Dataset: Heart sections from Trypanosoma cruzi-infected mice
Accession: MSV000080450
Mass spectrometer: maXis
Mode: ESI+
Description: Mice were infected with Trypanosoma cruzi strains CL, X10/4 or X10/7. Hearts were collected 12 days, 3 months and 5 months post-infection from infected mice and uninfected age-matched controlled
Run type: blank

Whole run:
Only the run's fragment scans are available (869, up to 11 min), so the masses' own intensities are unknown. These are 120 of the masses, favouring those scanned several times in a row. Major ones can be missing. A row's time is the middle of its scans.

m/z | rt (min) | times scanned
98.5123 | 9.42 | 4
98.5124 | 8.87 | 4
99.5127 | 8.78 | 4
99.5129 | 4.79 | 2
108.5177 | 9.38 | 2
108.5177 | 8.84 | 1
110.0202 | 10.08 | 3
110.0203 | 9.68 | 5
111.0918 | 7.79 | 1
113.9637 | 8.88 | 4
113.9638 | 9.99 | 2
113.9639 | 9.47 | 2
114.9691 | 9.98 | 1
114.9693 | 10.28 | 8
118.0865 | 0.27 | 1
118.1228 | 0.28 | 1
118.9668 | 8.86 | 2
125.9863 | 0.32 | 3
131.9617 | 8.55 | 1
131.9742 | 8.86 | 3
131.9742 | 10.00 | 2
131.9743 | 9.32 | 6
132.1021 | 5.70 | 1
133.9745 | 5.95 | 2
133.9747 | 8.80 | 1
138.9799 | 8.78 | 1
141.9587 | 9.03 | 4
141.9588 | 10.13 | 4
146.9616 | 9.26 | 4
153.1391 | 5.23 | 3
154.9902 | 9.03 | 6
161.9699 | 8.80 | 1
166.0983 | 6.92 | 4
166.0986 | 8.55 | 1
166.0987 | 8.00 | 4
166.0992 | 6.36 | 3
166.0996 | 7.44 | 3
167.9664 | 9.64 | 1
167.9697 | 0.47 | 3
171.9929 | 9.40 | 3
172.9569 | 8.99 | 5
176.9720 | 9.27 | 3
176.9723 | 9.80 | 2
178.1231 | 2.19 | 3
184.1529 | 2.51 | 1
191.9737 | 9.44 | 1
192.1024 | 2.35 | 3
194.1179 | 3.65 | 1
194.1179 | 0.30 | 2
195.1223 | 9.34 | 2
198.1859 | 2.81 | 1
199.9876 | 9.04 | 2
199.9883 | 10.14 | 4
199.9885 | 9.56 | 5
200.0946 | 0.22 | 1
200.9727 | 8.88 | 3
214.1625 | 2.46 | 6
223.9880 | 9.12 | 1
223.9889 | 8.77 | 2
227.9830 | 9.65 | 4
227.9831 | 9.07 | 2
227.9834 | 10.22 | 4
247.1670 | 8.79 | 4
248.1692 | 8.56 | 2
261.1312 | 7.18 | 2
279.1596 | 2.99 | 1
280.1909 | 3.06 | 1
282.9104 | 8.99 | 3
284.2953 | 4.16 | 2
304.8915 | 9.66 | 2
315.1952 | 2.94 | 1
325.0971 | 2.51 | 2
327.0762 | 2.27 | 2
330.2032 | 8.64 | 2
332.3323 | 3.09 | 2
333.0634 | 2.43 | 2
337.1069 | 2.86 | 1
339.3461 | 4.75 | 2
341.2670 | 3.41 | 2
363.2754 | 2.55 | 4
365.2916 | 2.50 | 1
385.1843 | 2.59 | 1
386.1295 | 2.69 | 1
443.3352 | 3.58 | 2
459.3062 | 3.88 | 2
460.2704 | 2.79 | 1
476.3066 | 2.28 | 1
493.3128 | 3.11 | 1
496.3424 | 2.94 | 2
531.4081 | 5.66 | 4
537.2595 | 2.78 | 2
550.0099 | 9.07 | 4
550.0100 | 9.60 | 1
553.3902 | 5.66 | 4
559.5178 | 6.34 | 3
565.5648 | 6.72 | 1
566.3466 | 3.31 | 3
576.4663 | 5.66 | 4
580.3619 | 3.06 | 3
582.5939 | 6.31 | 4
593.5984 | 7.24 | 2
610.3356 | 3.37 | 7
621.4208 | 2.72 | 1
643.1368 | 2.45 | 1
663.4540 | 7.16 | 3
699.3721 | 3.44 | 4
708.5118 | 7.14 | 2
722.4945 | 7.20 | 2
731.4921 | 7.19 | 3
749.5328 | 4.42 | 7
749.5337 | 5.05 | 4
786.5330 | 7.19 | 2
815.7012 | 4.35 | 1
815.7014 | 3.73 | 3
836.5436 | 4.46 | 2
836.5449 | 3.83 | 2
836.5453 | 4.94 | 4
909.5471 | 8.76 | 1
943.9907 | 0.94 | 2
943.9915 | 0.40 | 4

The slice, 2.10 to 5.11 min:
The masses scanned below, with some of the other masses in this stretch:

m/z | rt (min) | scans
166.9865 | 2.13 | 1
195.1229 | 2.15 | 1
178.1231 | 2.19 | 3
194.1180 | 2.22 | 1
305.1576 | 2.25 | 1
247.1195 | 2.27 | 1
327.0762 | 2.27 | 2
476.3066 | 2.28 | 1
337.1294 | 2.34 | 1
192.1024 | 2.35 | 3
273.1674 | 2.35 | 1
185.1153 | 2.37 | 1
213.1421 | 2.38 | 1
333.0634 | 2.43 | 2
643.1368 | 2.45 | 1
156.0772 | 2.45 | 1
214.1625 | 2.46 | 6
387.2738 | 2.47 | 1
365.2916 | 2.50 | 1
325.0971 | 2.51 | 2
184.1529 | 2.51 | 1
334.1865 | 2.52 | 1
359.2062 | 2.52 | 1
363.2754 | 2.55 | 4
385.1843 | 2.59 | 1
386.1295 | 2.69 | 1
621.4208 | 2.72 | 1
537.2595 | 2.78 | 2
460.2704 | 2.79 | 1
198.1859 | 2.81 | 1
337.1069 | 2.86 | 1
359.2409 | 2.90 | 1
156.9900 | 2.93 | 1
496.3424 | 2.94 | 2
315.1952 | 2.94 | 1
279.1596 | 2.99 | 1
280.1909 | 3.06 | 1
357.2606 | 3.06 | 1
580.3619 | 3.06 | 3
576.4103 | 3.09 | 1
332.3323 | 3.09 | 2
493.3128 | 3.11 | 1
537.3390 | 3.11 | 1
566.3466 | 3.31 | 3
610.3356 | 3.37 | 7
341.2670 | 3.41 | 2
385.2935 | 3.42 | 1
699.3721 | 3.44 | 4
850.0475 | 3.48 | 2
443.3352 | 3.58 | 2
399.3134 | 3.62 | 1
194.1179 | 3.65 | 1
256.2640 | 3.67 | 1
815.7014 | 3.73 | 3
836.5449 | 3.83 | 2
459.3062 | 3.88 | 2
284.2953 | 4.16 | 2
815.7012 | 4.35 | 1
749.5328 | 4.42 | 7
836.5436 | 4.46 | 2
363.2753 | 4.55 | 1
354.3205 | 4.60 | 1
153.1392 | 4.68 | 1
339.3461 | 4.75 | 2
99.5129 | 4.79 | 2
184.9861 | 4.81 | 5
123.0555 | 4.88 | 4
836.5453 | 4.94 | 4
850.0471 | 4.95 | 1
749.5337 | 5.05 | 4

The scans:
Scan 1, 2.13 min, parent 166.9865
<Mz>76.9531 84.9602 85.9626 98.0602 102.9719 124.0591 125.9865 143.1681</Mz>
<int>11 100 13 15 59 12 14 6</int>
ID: Likely inorganic or metal-containing ion. (p = 0.80)

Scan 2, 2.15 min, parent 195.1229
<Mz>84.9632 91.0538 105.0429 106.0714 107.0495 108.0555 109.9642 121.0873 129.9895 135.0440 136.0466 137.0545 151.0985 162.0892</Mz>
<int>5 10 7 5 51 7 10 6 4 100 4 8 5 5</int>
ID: Composition C11H16NO2+; not identified further. What was isolated is the M+1 isotope of that ion. (p = 0.90)

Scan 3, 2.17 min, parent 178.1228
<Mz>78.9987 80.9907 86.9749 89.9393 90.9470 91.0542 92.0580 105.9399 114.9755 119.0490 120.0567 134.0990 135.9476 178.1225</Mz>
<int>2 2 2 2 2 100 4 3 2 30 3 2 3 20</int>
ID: Composition C11H16NO+; not identified further. A better scan would help confirm this. (p = 0.97).
Annotated peaks:
- 91.0542 = C7H7+ (C4H9NO lost)
- 119.0490 = C8H7O+ (C3H9N lost)
- 178.1225 = C11H16NO+ (precursor)

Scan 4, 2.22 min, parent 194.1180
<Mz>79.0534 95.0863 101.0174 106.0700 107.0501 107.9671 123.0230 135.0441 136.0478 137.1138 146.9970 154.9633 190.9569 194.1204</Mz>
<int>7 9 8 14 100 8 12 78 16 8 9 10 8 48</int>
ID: Composition C11H16NO2+; not identified further. A better scan would help confirm this. (p = 0.97).
Annotated peaks:
- 79.0534 = C6H7+
- 95.0863 = C7H11+ (C4H5NO2 lost)
- 107.0501 = C7H7O+ (C4H9NO lost)
- 135.0441 = C8H7O2+ (C3H9N lost)

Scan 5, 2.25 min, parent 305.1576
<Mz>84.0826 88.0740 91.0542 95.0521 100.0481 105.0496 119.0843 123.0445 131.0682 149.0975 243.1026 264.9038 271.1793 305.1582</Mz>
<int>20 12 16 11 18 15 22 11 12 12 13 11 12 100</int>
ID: Unknown.

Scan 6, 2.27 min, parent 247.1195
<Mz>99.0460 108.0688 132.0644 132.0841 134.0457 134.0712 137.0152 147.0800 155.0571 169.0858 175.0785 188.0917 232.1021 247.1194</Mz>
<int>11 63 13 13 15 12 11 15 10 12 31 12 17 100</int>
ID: Not annotated.

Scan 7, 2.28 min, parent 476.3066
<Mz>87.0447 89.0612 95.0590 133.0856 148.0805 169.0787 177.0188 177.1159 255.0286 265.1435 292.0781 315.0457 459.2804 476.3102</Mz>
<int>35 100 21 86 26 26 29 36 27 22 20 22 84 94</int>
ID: Best ion formula, uncertain: C20H46NO11+. (p = 0.75).
Annotated peaks:
- 87.0447 = C4H7O2+
- 89.0612 = C4H9O2+
- 133.0856 = C6H13O3+
- 177.0188 = C9H5O4+
- 459.2804 = C20H43O11+ (NH3 lost)
- 476.3102 = C20H46NO11+ (precursor)

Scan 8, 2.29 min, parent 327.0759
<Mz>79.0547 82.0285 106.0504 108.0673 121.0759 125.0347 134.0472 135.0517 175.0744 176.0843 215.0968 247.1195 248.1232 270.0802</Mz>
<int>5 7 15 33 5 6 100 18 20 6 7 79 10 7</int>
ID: Tentative formulas, best first: C12H15N4O5S+, score 0.37. Mass differences fit SO3 to 247.1195.

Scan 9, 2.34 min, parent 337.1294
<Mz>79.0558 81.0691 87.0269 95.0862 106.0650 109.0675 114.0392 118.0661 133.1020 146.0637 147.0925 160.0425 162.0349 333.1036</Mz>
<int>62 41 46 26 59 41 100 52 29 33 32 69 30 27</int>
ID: Unassigned.

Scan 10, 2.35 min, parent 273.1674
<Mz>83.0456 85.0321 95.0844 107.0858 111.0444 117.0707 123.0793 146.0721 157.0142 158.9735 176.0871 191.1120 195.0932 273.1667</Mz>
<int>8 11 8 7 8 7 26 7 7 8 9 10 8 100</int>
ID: Unknown.

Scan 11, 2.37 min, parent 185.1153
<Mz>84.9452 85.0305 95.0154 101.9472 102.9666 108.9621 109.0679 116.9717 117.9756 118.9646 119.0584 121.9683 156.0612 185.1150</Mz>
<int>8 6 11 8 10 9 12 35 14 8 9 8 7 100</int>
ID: Best ion formula, uncertain: C8H18NaO3+. Another ion of the same compound would help confirm this.

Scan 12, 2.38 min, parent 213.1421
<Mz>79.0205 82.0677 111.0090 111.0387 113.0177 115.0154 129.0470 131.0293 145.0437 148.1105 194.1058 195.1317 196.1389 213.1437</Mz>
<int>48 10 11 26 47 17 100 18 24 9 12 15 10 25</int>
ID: Mass differences fit H2O to 195.1317.

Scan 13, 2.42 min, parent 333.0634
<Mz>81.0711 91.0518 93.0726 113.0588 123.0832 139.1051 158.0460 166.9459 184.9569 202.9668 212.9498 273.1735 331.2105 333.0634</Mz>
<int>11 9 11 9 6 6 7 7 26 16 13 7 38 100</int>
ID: Best ion formula, uncertain: C12H14N4NaO4S+. Another ion of the same compound would help confirm this.

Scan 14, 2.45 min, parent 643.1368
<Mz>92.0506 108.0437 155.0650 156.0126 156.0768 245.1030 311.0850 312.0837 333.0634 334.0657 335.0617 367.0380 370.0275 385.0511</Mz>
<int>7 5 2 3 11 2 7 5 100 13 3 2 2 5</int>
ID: Best ion formula, uncertain: C24H28N8NaO8S2+. (p = 0.79).
Annotated peaks:
- 92.0506 = C6H6N+
- 156.0768 = C6H10N3O2+

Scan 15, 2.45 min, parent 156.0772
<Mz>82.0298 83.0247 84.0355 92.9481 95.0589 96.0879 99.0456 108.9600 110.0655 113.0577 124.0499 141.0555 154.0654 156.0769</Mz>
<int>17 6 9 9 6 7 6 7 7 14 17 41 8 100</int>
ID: C6H10N3O2+; most likely C6H9N3O2 as [M+H]+. No structure assigned.

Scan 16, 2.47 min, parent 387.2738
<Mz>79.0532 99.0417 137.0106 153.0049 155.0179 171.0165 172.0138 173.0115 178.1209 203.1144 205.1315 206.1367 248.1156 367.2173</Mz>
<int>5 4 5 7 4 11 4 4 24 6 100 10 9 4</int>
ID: Composition C20H36N4NaO2+; not identified further. A better scan would help confirm this. (p = 0.95).
Annotated peaks:
- 178.1209 = C9H17NNaO+
- 203.1144 = C10H16N2NaO+
- 205.1315 = C10H18N2NaO+

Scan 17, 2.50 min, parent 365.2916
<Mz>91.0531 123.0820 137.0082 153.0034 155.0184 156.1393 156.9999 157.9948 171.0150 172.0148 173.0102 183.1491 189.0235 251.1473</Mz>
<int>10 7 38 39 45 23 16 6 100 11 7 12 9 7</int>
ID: Composition C20H37N4O2+; not identified further. A better scan would help confirm this. Some main peaks are unassigned, so the spectrum may be mixed.

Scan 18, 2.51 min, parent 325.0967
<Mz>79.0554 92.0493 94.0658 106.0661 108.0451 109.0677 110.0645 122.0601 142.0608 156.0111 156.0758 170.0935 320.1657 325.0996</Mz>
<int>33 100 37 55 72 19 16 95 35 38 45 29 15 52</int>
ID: C13H17N4O4S+; most likely C13H16N4O4S as [M+H]+. No structure assigned. (p = 0.88). Class: Benzene and substituted derivatives.
Candidates for C13H16N4O4S [M+H]+, with the chance of each:
- CCOc1ncnc(NS(=O)(=O)c2ccc(N)cc2)c1OC (14%)
- something else (86%)
Annotated peaks:
- 79.0554 = C6H7+
- 92.0493 = C6H6N+
- 94.0658 = C6H8N+
- 106.0661 = C7H8N+
- 108.0451 = C6H6NO+
- 122.0601 = C7H8NO+
- 142.0608 = C5H8N3O2+
- 156.0111 = C6H6NO2S+
- 156.0758 = C6H10N3O2+
- 170.0935 = C7H12N3O2+
- 325.0996 = C13H17N4O4S+ (precursor)

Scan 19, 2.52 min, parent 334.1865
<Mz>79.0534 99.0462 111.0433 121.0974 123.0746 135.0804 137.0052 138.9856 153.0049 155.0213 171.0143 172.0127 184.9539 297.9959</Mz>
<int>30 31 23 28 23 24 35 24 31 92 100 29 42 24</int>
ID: Unassigned.

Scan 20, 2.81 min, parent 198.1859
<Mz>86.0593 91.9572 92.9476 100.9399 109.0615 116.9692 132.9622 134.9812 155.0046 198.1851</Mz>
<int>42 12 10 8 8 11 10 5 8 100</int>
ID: C12H24NO+; most likely C12H23NO as [M+H]+. No structure assigned.

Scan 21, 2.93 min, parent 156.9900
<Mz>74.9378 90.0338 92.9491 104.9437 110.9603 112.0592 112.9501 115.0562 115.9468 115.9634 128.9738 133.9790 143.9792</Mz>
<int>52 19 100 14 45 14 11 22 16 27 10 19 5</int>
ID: Likely inorganic or metal-containing ion. (p = 0.80)

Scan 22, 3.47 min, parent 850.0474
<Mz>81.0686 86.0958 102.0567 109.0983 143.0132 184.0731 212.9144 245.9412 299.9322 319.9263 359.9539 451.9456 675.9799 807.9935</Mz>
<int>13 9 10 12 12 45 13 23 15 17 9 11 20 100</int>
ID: Unassigned.

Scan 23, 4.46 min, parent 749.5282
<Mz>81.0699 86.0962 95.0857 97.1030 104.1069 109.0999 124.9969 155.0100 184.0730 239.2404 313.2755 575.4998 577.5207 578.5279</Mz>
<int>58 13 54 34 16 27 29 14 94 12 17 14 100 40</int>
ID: Unknown.

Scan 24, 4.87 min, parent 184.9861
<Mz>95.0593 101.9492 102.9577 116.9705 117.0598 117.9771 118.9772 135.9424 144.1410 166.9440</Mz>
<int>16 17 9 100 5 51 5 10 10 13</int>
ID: Likely inorganic or metal-containing ion. A better scan would help confirm this. (p = 0.78)

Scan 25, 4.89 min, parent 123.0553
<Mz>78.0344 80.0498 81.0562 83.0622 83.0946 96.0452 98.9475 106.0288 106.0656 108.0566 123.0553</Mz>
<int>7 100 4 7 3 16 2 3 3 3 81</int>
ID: [M+H]+ of C6H6N2O, probably Nicotinamide, NC(=O)c1cccnc1. (p = 0.89). Class: Pyridines and derivatives.
Candidates for C6H6N2O [M+H]+, with the chance of each:
- Nicotinamide, NC(=O)c1cccnc1 (89%)
- something else (11%)
Annotated peaks:
- 78.0344 = C5H4N+ (CH3NO lost)
- 80.0498 = C5H6N+ (HNCO lost)
- 96.0452 = C5H6NO+ (HCN lost)
- 123.0553 = C6H7N2O+ (precursor)

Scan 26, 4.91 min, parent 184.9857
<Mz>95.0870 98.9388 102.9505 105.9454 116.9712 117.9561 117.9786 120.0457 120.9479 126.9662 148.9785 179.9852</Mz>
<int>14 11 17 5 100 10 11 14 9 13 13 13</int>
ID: Likely inorganic or metal-containing ion. A better scan would help confirm this. (p = 0.78)

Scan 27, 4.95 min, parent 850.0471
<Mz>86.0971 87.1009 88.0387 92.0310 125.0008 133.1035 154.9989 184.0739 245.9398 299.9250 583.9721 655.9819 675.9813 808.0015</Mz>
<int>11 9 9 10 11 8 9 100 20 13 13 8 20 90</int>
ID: Mass differences fit C3H6 to 808.0015.

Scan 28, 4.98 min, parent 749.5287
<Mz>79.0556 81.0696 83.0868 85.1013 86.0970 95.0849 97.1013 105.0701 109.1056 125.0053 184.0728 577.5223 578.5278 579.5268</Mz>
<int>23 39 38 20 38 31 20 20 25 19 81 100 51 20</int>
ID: No confident match or formula.

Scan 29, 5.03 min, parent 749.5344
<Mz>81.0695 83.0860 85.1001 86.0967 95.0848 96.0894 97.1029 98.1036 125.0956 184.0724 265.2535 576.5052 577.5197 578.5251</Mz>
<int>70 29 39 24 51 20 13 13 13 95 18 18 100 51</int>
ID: Unassigned.

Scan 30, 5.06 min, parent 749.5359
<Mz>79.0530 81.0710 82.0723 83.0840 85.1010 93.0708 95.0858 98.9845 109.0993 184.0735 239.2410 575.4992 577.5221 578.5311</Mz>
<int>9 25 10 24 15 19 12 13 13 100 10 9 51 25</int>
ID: Unassigned.

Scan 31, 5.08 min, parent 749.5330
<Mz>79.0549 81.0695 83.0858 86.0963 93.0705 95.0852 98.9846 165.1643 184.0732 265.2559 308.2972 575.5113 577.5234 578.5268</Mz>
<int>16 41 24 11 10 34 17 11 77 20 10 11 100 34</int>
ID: Unassigned.

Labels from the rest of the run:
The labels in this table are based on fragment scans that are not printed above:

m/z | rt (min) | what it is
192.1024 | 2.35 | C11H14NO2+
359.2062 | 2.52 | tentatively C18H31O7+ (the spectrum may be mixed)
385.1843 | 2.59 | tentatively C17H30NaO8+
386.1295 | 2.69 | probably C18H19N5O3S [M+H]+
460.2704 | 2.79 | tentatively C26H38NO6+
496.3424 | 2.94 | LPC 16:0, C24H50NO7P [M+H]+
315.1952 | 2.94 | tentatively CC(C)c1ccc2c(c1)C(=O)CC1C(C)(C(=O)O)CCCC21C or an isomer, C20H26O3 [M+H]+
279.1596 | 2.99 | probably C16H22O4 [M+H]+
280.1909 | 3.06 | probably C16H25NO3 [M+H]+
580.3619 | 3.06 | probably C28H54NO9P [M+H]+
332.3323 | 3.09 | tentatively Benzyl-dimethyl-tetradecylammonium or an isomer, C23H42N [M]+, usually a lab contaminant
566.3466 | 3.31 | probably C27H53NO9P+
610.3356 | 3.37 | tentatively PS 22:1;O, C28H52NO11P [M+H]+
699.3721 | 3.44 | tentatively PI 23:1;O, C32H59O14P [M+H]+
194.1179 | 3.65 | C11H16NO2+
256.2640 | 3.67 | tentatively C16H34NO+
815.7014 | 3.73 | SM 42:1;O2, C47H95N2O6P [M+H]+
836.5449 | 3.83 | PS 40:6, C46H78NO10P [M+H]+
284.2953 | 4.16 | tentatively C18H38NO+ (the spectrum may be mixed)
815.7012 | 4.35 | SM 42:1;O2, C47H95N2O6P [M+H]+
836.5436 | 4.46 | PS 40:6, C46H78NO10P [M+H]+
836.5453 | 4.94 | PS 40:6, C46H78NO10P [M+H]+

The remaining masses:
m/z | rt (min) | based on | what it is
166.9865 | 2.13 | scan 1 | probably an inorganic or metal-containing ion
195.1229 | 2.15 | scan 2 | perhaps an isotope peak of C11H16NO2+
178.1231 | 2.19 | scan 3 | probably C11H16NO+
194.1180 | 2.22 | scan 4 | probably C11H16NO2+
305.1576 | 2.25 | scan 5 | unassigned
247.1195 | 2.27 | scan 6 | unassigned
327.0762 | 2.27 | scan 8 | unassigned
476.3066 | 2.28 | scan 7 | tentatively C20H46NO11+
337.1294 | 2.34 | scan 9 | unassigned
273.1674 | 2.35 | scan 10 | unassigned
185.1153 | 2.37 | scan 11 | tentatively C8H18NaO3+
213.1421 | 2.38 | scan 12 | unassigned
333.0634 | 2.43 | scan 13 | tentatively C12H14N4NaO4S+
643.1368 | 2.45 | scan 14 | tentatively C24H28N8NaO8S2+
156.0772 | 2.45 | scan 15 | probably C6H9N3O2 [M+H]+
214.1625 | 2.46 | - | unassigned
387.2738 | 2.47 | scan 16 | probably C20H36N4NaO2+
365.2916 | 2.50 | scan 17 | probably C20H37N4O2+ (the spectrum may be mixed)
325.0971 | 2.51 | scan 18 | probably C13H16N4O4S [M+H]+
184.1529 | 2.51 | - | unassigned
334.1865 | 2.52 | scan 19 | unassigned
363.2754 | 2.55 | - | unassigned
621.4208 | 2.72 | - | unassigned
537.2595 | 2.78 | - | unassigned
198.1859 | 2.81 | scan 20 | probably C12H23NO [M+H]+
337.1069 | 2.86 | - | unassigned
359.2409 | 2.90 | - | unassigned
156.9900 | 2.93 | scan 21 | probably an inorganic or metal-containing ion
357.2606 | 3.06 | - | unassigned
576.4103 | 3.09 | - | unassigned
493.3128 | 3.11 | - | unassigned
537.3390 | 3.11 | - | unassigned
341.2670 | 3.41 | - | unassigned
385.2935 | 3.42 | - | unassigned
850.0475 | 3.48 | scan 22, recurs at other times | unassigned (perhaps background, or a peak's tail)
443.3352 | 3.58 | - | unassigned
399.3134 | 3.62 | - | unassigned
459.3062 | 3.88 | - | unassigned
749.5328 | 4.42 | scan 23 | unassigned
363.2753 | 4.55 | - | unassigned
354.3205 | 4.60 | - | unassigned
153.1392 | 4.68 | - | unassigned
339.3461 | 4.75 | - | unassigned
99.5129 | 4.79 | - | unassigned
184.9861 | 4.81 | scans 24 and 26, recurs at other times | probably an inorganic or metal-containing ion (perhaps background, or a peak's tail)
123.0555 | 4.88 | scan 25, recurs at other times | likely Nicotinamide, C6H6N2O [M+H]+ (perhaps background, or a peak's tail)
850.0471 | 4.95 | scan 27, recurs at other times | unassigned (perhaps background, or a peak's tail)
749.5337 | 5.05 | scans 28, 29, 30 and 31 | unassigned